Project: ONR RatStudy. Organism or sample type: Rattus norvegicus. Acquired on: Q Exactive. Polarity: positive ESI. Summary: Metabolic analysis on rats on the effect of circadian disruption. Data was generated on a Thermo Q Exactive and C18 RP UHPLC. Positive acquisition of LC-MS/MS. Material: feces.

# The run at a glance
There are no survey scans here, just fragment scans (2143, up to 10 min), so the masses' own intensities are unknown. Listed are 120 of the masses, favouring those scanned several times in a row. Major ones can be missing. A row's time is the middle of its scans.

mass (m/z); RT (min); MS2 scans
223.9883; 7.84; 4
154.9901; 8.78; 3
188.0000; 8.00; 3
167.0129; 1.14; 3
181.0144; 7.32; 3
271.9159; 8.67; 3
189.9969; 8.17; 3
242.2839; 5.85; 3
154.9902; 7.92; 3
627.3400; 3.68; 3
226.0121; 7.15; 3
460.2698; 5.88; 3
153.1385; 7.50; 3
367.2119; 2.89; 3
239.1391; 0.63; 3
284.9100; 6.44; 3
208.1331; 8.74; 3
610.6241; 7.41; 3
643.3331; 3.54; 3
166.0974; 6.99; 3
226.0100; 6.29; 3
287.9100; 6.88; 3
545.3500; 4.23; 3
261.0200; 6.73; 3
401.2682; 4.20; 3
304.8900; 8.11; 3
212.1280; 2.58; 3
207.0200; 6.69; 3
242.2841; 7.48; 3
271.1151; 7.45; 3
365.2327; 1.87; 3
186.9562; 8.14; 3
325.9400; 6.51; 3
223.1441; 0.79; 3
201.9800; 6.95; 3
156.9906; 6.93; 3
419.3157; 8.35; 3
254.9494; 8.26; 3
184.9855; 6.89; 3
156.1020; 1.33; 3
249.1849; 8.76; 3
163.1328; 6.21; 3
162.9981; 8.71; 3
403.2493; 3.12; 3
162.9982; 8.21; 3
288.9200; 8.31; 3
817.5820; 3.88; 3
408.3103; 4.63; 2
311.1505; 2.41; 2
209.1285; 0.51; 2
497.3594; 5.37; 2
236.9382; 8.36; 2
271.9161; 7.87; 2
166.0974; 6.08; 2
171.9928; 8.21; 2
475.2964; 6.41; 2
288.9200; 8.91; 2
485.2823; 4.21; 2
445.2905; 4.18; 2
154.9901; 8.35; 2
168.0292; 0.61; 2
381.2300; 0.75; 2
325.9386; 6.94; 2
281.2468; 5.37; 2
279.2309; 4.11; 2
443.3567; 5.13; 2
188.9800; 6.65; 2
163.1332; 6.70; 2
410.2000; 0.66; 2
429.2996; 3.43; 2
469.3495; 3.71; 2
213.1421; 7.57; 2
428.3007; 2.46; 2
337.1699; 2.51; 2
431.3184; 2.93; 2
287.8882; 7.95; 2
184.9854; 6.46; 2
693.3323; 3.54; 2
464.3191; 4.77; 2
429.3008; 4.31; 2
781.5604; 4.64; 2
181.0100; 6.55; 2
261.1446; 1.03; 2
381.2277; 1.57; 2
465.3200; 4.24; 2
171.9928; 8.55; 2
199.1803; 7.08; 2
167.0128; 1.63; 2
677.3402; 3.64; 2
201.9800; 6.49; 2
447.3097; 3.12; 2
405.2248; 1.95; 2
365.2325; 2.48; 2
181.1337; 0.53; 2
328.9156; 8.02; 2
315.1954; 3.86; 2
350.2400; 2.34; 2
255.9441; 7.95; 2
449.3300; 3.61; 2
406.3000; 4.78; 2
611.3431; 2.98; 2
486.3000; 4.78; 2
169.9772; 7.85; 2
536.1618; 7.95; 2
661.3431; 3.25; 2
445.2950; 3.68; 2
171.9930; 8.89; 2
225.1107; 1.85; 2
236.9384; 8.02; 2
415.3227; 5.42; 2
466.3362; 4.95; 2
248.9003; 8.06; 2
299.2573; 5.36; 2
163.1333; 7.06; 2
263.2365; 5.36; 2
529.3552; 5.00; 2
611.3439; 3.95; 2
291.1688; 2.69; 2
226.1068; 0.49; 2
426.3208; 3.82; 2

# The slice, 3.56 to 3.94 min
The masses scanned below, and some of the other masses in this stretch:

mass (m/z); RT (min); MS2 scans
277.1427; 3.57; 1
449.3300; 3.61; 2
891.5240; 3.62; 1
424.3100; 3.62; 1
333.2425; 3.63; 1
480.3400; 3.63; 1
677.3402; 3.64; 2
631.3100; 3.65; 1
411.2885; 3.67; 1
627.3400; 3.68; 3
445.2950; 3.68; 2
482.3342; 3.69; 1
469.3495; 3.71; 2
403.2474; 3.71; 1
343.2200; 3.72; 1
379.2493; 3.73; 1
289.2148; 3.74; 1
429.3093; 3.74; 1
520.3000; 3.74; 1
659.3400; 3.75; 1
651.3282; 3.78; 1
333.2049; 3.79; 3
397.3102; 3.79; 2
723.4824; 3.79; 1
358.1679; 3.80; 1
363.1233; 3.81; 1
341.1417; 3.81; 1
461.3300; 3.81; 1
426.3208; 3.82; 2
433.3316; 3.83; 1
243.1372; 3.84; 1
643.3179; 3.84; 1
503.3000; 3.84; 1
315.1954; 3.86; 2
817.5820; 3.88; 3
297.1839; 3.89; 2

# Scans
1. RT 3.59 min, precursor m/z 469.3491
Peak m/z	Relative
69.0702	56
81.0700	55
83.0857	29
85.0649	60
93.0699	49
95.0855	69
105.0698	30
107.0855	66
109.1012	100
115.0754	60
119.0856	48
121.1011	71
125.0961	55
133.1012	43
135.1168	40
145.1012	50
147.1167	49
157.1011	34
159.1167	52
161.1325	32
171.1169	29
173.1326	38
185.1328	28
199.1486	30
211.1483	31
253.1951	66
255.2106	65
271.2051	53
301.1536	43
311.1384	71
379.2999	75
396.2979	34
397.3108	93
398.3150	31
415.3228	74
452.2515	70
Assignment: C27H49O6+; most likely C27H48O6 as [M+H]+. No structure assigned. Estimated probability 0.85.
Peak assignments: m/z 69.0702 C5H9+; m/z 81.0700 C6H9+; m/z 83.0857 C6H11+; m/z 85.0649 C5H9O+; m/z 93.0699 C7H9+; m/z 95.0855 C7H11+; m/z 105.0698 C8H9+; m/z 107.0855 C8H11+; m/z 109.1012 C8H13+; m/z 115.0754 C6H11O2+; m/z 119.0856 C9H11+; m/z 121.1011 C9H13+; m/z 125.0961 C8H13O+; m/z 133.1012 C10H13+; m/z 135.1168 C10H15+; m/z 145.1012 C11H13+; m/z 147.1167 C11H15+; m/z 157.1011 C12H13+; m/z 159.1167 C12H15+; m/z 161.1325 C12H17+; m/z 171.1169 C13H15+; m/z 173.1326 C13H17+; m/z 185.1328 C14H17+; m/z 199.1486 C15H19+; m/z 211.1483 C16H19+; m/z 253.1951 C19H25+; m/z 255.2106 C19H27+; m/z 379.2999 C27H39O+; m/z 397.3108 C27H41O2+; m/z 415.3228 C27H43O3+

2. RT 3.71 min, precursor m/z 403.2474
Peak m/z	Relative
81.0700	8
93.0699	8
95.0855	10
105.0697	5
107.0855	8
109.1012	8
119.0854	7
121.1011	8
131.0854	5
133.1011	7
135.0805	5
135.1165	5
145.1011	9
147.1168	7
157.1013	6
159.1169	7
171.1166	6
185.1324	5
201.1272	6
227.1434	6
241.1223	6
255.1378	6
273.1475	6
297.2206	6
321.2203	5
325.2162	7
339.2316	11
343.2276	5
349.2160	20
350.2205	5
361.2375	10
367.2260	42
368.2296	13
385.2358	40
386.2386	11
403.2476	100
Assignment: Composition C24H35O5+; not identified further. Estimated probability 0.99.
Peak assignments: m/z 81.0700 C6H9+; m/z 93.0699 C7H9+; m/z 95.0855 C7H11+; m/z 105.0697 C8H9+; m/z 107.0855 C8H11+; m/z 109.1012 C8H13+; m/z 119.0854 C9H11+; m/z 121.1011 C9H13+; m/z 131.0854 C10H11+; m/z 133.1011 C10H13+; m/z 135.0805 C9H11O+; m/z 135.1165 C10H15+; m/z 145.1011 C11H13+; m/z 147.1168 C11H15+; m/z 157.1013 C12H13+; m/z 159.1169 C12H15+; m/z 171.1166 C13H15+; m/z 185.1324 C14H17+; m/z 201.1272 C14H17O+; m/z 227.1434 C16H19O+; m/z 241.1223 C16H17O2+; m/z 255.1378 C17H19O2+; m/z 273.1475 C17H21O3+; m/z 297.2206 C21H29O+; m/z 321.2203 C23H29O+; m/z 325.2162 C22H29O2+; m/z 339.2316 C23H31O2+; m/z 343.2276 C22H31O3+; m/z 349.2160 C24H29O2+; m/z 361.2375 C22H33O4+; m/z 367.2260 C24H31O3+; m/z 385.2358 C24H33O4+; m/z 403.2476 C24H35O5+ (precursor)

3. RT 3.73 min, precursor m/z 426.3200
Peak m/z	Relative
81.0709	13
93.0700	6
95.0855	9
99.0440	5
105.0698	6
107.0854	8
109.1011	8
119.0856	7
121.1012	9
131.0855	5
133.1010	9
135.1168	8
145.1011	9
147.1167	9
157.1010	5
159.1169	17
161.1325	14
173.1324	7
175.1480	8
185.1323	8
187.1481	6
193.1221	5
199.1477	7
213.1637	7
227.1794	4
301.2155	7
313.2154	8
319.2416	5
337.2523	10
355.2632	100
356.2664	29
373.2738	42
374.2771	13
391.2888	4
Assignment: [M+NH4]+ of C24H40O5, probably Muricholic acid, CC(CCC(=O)O)C1CCC2C3C(O)C(O)C4CC(O)CCC4(C)C3CCC12C. Estimated probability 0.72. Class: Steroids and steroid derivatives.
Candidates for C24H40O5 [M+NH4]+, with the chance of each: Muricholic acid, CC(CCC(=O)O)C1CCC2C3C(O)C(O)C4CC(O)CCC4(C)C3CCC12C, p=0.72; CC(CCC(=O)O)C1CCC2C3C(O)CC4CC(O)CCC4(C)C3C(O)CC12C, p=0.05; none of these, p=0.23
Peak assignments: m/z 81.0709 C6H9+; m/z 93.0700 C7H9+; m/z 95.0855 C7H11+; m/z 99.0440 C5H7O2+; m/z 105.0698 C8H9+; m/z 107.0854 C8H11+; m/z 109.1011 C8H13+; m/z 119.0856 C9H11+; m/z 121.1012 C9H13+; m/z 131.0855 C10H11+; m/z 133.1010 C10H13+; m/z 135.1168 C10H15+; m/z 145.1011 C11H13+; m/z 147.1167 C11H15+; m/z 157.1010 C12H13+; m/z 159.1169 C12H15+; m/z 161.1325 C12H17+; m/z 173.1324 C13H17+; m/z 175.1480 C13H19+; m/z 185.1323 C14H17+; m/z 187.1481 C14H19+; m/z 193.1221 C12H17O2+; m/z 199.1477 C15H19+; m/z 213.1637 C16H21+; m/z 227.1794 C17H23+; m/z 313.2154 C21H29O2+; m/z 337.2523 C24H33O+; m/z 355.2632 C24H35O2+; m/z 373.2738 C24H37O3+

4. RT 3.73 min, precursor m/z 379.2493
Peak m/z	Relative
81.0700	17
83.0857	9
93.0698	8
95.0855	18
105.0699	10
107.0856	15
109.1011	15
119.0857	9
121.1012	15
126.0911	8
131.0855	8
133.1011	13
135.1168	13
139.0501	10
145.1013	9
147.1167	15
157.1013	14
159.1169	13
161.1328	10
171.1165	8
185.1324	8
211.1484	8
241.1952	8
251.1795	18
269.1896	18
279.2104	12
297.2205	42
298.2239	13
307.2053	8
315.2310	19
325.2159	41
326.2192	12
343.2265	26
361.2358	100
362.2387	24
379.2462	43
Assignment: C22H35O5+; most likely C22H34O5 as [M+H]+. No structure assigned. Estimated probability 0.97. Class: Steroids and steroid derivatives.
Peak assignments: m/z 81.0700 C6H9+; m/z 83.0857 C6H11+; m/z 93.0698 C7H9+; m/z 95.0855 C7H11+; m/z 105.0699 C8H9+; m/z 107.0856 C8H11+; m/z 109.1011 C8H13+; m/z 119.0857 C9H11+; m/z 121.1012 C9H13+; m/z 131.0855 C10H11+; m/z 133.1011 C10H13+; m/z 135.1168 C10H15+; m/z 145.1013 C11H13+; m/z 147.1167 C11H15+; m/z 157.1013 C12H13+; m/z 159.1169 C12H15+; m/z 161.1328 C12H17+; m/z 171.1165 C13H15+; m/z 185.1324 C14H17+; m/z 241.1952 C18H25+; m/z 251.1795 C19H23+; m/z 269.1896 C19H25O+; m/z 279.2104 C21H27+; m/z 297.2205 C21H29O+; m/z 307.2053 C22H27O+; m/z 315.2310 C21H31O2+; m/z 325.2159 C22H29O2+; m/z 343.2265 C22H31O3+; m/z 361.2358 C22H33O4+; m/z 379.2462 C22H35O5+ (precursor)

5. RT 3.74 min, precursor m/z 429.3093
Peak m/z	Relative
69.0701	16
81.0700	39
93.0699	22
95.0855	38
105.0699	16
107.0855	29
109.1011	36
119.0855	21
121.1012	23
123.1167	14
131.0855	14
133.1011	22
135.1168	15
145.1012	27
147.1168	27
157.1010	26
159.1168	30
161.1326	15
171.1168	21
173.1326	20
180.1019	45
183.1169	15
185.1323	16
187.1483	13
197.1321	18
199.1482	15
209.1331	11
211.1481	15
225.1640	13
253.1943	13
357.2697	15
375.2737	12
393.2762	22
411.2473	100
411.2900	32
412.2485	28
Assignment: Fragments with one fitting formula: 173.1326 C13H17+, 171.1168 C13H15+, 161.1326 C12H17+, 159.1168 C12H15+, 157.1010 C12H13+, 147.1168 C11H15+, 145.1012 C11H13+, 135.1168 C10H15+, 133.1011 C10H13+, 131.0855 C10H11+, 123.1167 C9H15+, 121.1012 C9H13+, 119.0855 C9H11+, 109.1011 C8H13+, 107.0855 C8H11+, 105.0699 C8H9+, 95.0855 C7H11+, 93.0699 C7H9+, 81.0700 C6H9+, 69.0701 C5H9+. No formula scored well. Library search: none.

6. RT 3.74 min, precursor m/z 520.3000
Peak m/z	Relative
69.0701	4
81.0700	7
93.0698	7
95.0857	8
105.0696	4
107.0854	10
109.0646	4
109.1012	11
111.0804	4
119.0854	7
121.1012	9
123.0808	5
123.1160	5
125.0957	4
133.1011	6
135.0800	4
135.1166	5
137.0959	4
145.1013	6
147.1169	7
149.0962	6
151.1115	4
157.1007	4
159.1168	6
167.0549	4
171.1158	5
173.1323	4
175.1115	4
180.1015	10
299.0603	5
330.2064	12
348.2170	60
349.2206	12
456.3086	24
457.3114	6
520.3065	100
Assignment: Fragments with one fitting formula: 173.1323 C13H17+, 159.1168 C12H15+, 157.1007 C12H13+, 147.1169 C11H15+, 145.1013 C11H13+, 135.1166 C10H15+, 133.1011 C10H13+, 123.0808 C8H11O+, 121.1012 C9H13+, 119.0854 C9H11+, 109.1012 C8H13+, 107.0854 C8H11+, 105.0696 C8H9+, 95.0857 C7H11+, 93.0698 C7H9+, 81.0700 C6H9+, 69.0701 C5H9+. No formula scored well. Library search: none.

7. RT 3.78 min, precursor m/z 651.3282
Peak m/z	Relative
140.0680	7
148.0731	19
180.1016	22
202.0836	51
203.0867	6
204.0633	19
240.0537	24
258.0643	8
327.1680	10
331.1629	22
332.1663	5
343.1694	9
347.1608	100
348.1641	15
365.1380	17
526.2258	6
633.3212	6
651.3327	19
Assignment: Formula candidates: C36H47N2O9+, score 0.50. Top candidate: [M+H]+ of C36H46N2O9. Assuming C36H47N2O9+: assigned ions: 633.3212 C36H45N2O8+, 365.1380 C22H21O5+, 347.1608 C18H23N2O5+, 180.1016 C10H14NO2+. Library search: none.

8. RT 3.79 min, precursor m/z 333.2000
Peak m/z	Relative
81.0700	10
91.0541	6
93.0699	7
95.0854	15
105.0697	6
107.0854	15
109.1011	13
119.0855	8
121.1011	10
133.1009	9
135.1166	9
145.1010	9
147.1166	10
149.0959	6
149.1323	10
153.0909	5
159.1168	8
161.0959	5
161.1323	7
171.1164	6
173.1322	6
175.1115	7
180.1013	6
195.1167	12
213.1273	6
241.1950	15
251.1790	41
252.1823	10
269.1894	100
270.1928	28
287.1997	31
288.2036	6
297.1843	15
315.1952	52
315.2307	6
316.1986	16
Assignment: Fragments with one fitting formula: 173.1322 C13H17+, 171.1164 C13H15+, 161.1323 C12H17+, 159.1168 C12H15+, 149.1323 C11H17+, 147.1166 C11H15+, 145.1010 C11H13+, 135.1166 C10H15+, 133.1009 C10H13+, 121.1011 C9H13+, 119.0855 C9H11+, 109.1011 C8H13+, 107.0854 C8H11+, 105.0697 C8H9+, 95.0854 C7H11+, 93.0699 C7H9+, 91.0541 C7H7+, 81.0700 C6H9+. No formula scored well. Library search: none.

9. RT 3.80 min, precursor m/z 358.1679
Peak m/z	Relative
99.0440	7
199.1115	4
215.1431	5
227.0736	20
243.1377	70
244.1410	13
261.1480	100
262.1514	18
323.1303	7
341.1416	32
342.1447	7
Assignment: C17H28NO5S+; most likely C17H24O5S as [M+NH4]+. No structure assigned. Estimated probability 0.97.
Peak assignments: m/z 99.0440 C5H7O2+; m/z 199.1115 C14H15O+; m/z 215.1431 C15H19O+; m/z 227.0736 C11H15O3S+; m/z 243.1377 C16H19O2+; m/z 261.1480 C16H21O3+; m/z 323.1303 C17H23O4S+; m/z 341.1416 C17H25O5S+

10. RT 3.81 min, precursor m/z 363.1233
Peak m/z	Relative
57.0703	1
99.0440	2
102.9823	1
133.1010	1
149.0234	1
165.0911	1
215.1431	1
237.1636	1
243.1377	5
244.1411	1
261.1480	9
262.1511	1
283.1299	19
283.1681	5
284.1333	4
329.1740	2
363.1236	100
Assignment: Elutes with scan 9, and the two masses fit one molecule, C17H24O5S, as [M+NH4]+ there and [M+Na]+ here. That would make the ion C17H24NaO5S+.
Peak assignments: m/z 57.0703 C4H9+; m/z 99.0440 C5H7O2+; m/z 102.9823 CH4NaO2S+; m/z 133.1010 C10H13+; m/z 149.0234 C8H5O3+; m/z 165.0911 C10H13O2+; m/z 215.1431 C15H19O+; m/z 261.1480 C16H21O3+; m/z 283.1299 C16H20NaO3+; m/z 283.1681 C17H24NaO2+; m/z 363.1236 C17H24NaO5S+ (precursor)

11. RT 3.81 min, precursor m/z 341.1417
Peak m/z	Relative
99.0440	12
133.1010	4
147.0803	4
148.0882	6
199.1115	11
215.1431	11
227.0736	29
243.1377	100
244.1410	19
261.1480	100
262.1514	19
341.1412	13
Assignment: Comes out with scan 9, and the two masses fit one molecule, C17H24O5S, as [M+NH4]+ there and [M+H]+ here. That would make the ion C17H25O5S+.
Peak assignments: m/z 99.0440 C5H7O2+; m/z 133.1010 C10H13+; m/z 147.0803 C10H11O+; m/z 199.1115 C14H15O+; m/z 215.1431 C15H19O+; m/z 227.0736 C11H15O3S+; m/z 243.1377 C16H19O2+; m/z 261.1480 C16H21O3+; m/z 341.1412 C17H25O5S+ (precursor)

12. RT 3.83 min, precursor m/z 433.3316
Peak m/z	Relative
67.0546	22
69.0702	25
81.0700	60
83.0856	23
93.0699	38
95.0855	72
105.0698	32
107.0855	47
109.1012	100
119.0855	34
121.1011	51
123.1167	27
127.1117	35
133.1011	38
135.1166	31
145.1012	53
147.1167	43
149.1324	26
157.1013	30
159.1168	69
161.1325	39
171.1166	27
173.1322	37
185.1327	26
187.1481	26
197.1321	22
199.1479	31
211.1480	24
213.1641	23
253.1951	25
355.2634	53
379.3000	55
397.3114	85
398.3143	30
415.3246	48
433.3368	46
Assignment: Level 3: related to the [M+H]+ ion of cholestan-6-oxo-3,5-diol (LMST01010126), CC(C)CCCC(C)C1CCC2C3CC(=O)C4(O)CC(O)CCC4(C)C3CCC12C, with +O -H2 (+13.9793 Da). Ion C27H45O4+, neutral C27H44O4. Suggests CH2 oxidized to a carbonyl. The formula is firmer than the structure.
Peak assignments: m/z 69.0702 C5H9+; m/z 81.0700 C6H9+; m/z 83.0856 C6H11+; m/z 93.0699 C7H9+; m/z 95.0855 C7H11+; m/z 105.0698 C8H9+; m/z 107.0855 C8H11+; m/z 109.1012 C8H13+; m/z 119.0855 C9H11+; m/z 121.1011 C9H13+; m/z 123.1167 C9H15+; m/z 133.1011 C10H13+; m/z 135.1166 C10H15+; m/z 145.1012 C11H13+; m/z 147.1167 C11H15+; m/z 149.1324 C11H17+; m/z 157.1013 C12H13+; m/z 159.1168 C12H15+; m/z 161.1325 C12H17+; m/z 171.1166 C13H15+; m/z 173.1322 C13H17+; m/z 185.1327 C14H17+; m/z 187.1481 C14H19+; m/z 197.1321 C15H17+; m/z 199.1479 C15H19+; m/z 211.1480 C16H19+; m/z 379.3000 C27H39O+; m/z 397.3114 C27H41O2+

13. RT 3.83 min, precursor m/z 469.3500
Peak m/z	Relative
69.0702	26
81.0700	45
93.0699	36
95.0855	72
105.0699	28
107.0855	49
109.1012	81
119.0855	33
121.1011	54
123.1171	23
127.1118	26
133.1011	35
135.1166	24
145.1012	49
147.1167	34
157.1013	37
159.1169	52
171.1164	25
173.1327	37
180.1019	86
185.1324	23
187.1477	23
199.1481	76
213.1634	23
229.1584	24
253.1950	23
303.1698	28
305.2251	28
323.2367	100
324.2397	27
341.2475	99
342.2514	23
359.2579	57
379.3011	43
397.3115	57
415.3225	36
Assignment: C27H49O6+; most likely C27H48O6 as [M+H]+. No structure assigned. A better scan would help confirm this. Estimated probability 0.71.
Peak assignments: m/z 69.0702 C5H9+; m/z 81.0700 C6H9+; m/z 93.0699 C7H9+; m/z 95.0855 C7H11+; m/z 105.0699 C8H9+; m/z 107.0855 C8H11+; m/z 109.1012 C8H13+; m/z 119.0855 C9H11+; m/z 121.1011 C9H13+; m/z 123.1171 C9H15+; m/z 127.1118 C8H15O+; m/z 133.1011 C10H13+; m/z 135.1166 C10H15+; m/z 145.1012 C11H13+; m/z 147.1167 C11H15+; m/z 157.1013 C12H13+; m/z 159.1169 C12H15+; m/z 171.1164 C13H15+; m/z 173.1327 C13H17+; m/z 185.1324 C14H17+; m/z 187.1477 C14H19+; m/z 199.1481 C15H19+; m/z 213.1634 C16H21+; m/z 229.1584 C16H21O+; m/z 253.1950 C19H25+; m/z 379.3011 C27H39O+; m/z 397.3115 C27H41O2+; m/z 415.3225 C27H43O3+

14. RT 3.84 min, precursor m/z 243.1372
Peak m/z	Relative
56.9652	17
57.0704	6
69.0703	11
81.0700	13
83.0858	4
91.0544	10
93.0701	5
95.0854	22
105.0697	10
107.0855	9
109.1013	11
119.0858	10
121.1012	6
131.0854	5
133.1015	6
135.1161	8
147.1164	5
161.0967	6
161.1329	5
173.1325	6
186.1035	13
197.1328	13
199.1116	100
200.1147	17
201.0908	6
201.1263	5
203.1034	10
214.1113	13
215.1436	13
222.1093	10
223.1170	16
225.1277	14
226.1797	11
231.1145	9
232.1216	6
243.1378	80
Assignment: Composition C16H19O2+; not identified further. Estimated probability 1.00.
Peak assignments: m/z 57.0704 C4H9+; m/z 69.0703 C5H9+; m/z 81.0700 C6H9+; m/z 83.0858 C6H11+; m/z 91.0544 C7H7+; m/z 93.0701 C7H9+; m/z 95.0854 C7H11+; m/z 105.0697 C8H9+; m/z 107.0855 C8H11+; m/z 109.1013 C8H13+; m/z 119.0858 C9H11+; m/z 121.1012 C9H13+; m/z 131.0854 C10H11+; m/z 133.1015 C10H13+; m/z 135.1161 C10H15+; m/z 147.1164 C11H15+; m/z 161.0967 C11H13O+; m/z 161.1329 C12H17+; m/z 173.1325 C13H17+; m/z 186.1035 C13H14O+•; m/z 197.1328 C15H17+; m/z 199.1116 C14H15O+; m/z 201.0908 C13H13O2+; m/z 201.1263 C14H17O+; m/z 215.1436 C15H19O+; m/z 225.1277 C16H17O+; m/z 243.1378 C16H19O2+ (precursor)

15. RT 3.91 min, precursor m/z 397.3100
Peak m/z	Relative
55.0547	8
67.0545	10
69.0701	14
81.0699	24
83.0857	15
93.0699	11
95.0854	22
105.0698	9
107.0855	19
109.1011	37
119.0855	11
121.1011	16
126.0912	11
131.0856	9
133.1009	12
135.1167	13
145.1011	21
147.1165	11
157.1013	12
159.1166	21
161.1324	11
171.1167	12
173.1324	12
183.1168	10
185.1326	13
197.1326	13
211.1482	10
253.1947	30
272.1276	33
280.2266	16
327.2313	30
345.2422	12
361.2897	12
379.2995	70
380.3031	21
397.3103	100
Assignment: Appears at about the same time as scan 12, and the two masses fit one molecule, C27H44O4, as [M+H]+ there and [M+H-2H2O]+ here. That would make the ion C27H41O2+.
Peak assignments: m/z 55.0547 C4H7+; m/z 67.0545 C5H7+; m/z 69.0701 C5H9+; m/z 81.0699 C6H9+; m/z 83.0857 C6H11+; m/z 93.0699 C7H9+; m/z 95.0854 C7H11+; m/z 105.0698 C8H9+; m/z 107.0855 C8H11+; m/z 109.1011 C8H13+; m/z 119.0855 C9H11+; m/z 121.1011 C9H13+; m/z 131.0856 C10H11+; m/z 133.1009 C10H13+; m/z 135.1167 C10H15+; m/z 145.1011 C11H13+; m/z 147.1165 C11H15+; m/z 157.1013 C12H13+; m/z 159.1166 C12H15+; m/z 161.1324 C12H17+; m/z 171.1167 C13H15+; m/z 173.1324 C13H17+; m/z 183.1168 C14H15+; m/z 185.1326 C14H17+; m/z 197.1326 C15H17+; m/z 211.1482 C16H19+; m/z 253.1947 C19H25+; m/z 327.2313 C22H31O2+; m/z 361.2897 C27H37+; m/z 379.2995 C27H39O+; m/z 397.3103 C27H41O2+ (precursor)

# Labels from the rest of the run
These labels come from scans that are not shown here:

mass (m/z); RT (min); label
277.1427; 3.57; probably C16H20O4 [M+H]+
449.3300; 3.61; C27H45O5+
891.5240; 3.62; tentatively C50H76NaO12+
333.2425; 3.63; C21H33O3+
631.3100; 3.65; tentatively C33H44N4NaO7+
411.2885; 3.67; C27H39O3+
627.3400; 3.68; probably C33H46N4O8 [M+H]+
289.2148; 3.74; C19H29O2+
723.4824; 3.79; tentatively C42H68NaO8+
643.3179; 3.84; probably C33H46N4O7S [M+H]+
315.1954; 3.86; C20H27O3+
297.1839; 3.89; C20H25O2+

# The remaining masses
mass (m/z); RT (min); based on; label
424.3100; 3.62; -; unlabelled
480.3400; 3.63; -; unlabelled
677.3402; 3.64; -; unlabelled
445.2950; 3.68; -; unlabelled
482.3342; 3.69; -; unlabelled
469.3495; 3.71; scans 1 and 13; probably C27H48O6 [M+H]+
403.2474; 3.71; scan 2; C24H35O5+
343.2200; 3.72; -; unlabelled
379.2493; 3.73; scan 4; probably C22H34O5 [M+H]+
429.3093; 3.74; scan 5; unlabelled
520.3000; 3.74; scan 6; unlabelled
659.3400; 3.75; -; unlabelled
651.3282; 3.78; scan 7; unlabelled
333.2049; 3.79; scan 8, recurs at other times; unlabelled (perhaps background, or a peak's tail)
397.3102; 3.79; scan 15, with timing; probably [M+H-2H2O]+ of the molecule that gives 433.3316 (C27H44O4)
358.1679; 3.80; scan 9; probably C17H24O5S [M+NH4]+
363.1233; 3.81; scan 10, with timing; probably [M+Na]+ of the molecule that gives 358.1679 (C17H24O5S)
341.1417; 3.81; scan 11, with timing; probably [M+H]+ of the molecule that gives 358.1679 (C17H24O5S)
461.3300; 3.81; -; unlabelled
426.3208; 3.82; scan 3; likely Muricholic acid, C24H40O5 [M+NH4]+
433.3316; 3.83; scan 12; probably C27H44O4 [M+H]+
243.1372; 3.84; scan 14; C16H19O2+
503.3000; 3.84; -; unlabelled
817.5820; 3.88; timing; probably [2M+H]+ of the molecule that gives 426.3208 (likely Muricholic acid)

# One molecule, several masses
- At 3.80 min, 3 masses probably come from one molecule, C17H24O5S: 358.1679 [M+NH4]+, 341.1417 [M+H]+ and 363.1233 [M+Na]+.
- At 3.82 min, 2 masses probably come from one molecule, likely Muricholic acid (C24H40O5): 426.3208 [M+NH4]+ and 817.5820 [2M+H]+.
- At 3.83 min, 2 masses probably come from one molecule, C27H44O4: 433.3316 [M+H]+ and 397.3102 [M+H-2H2O]+.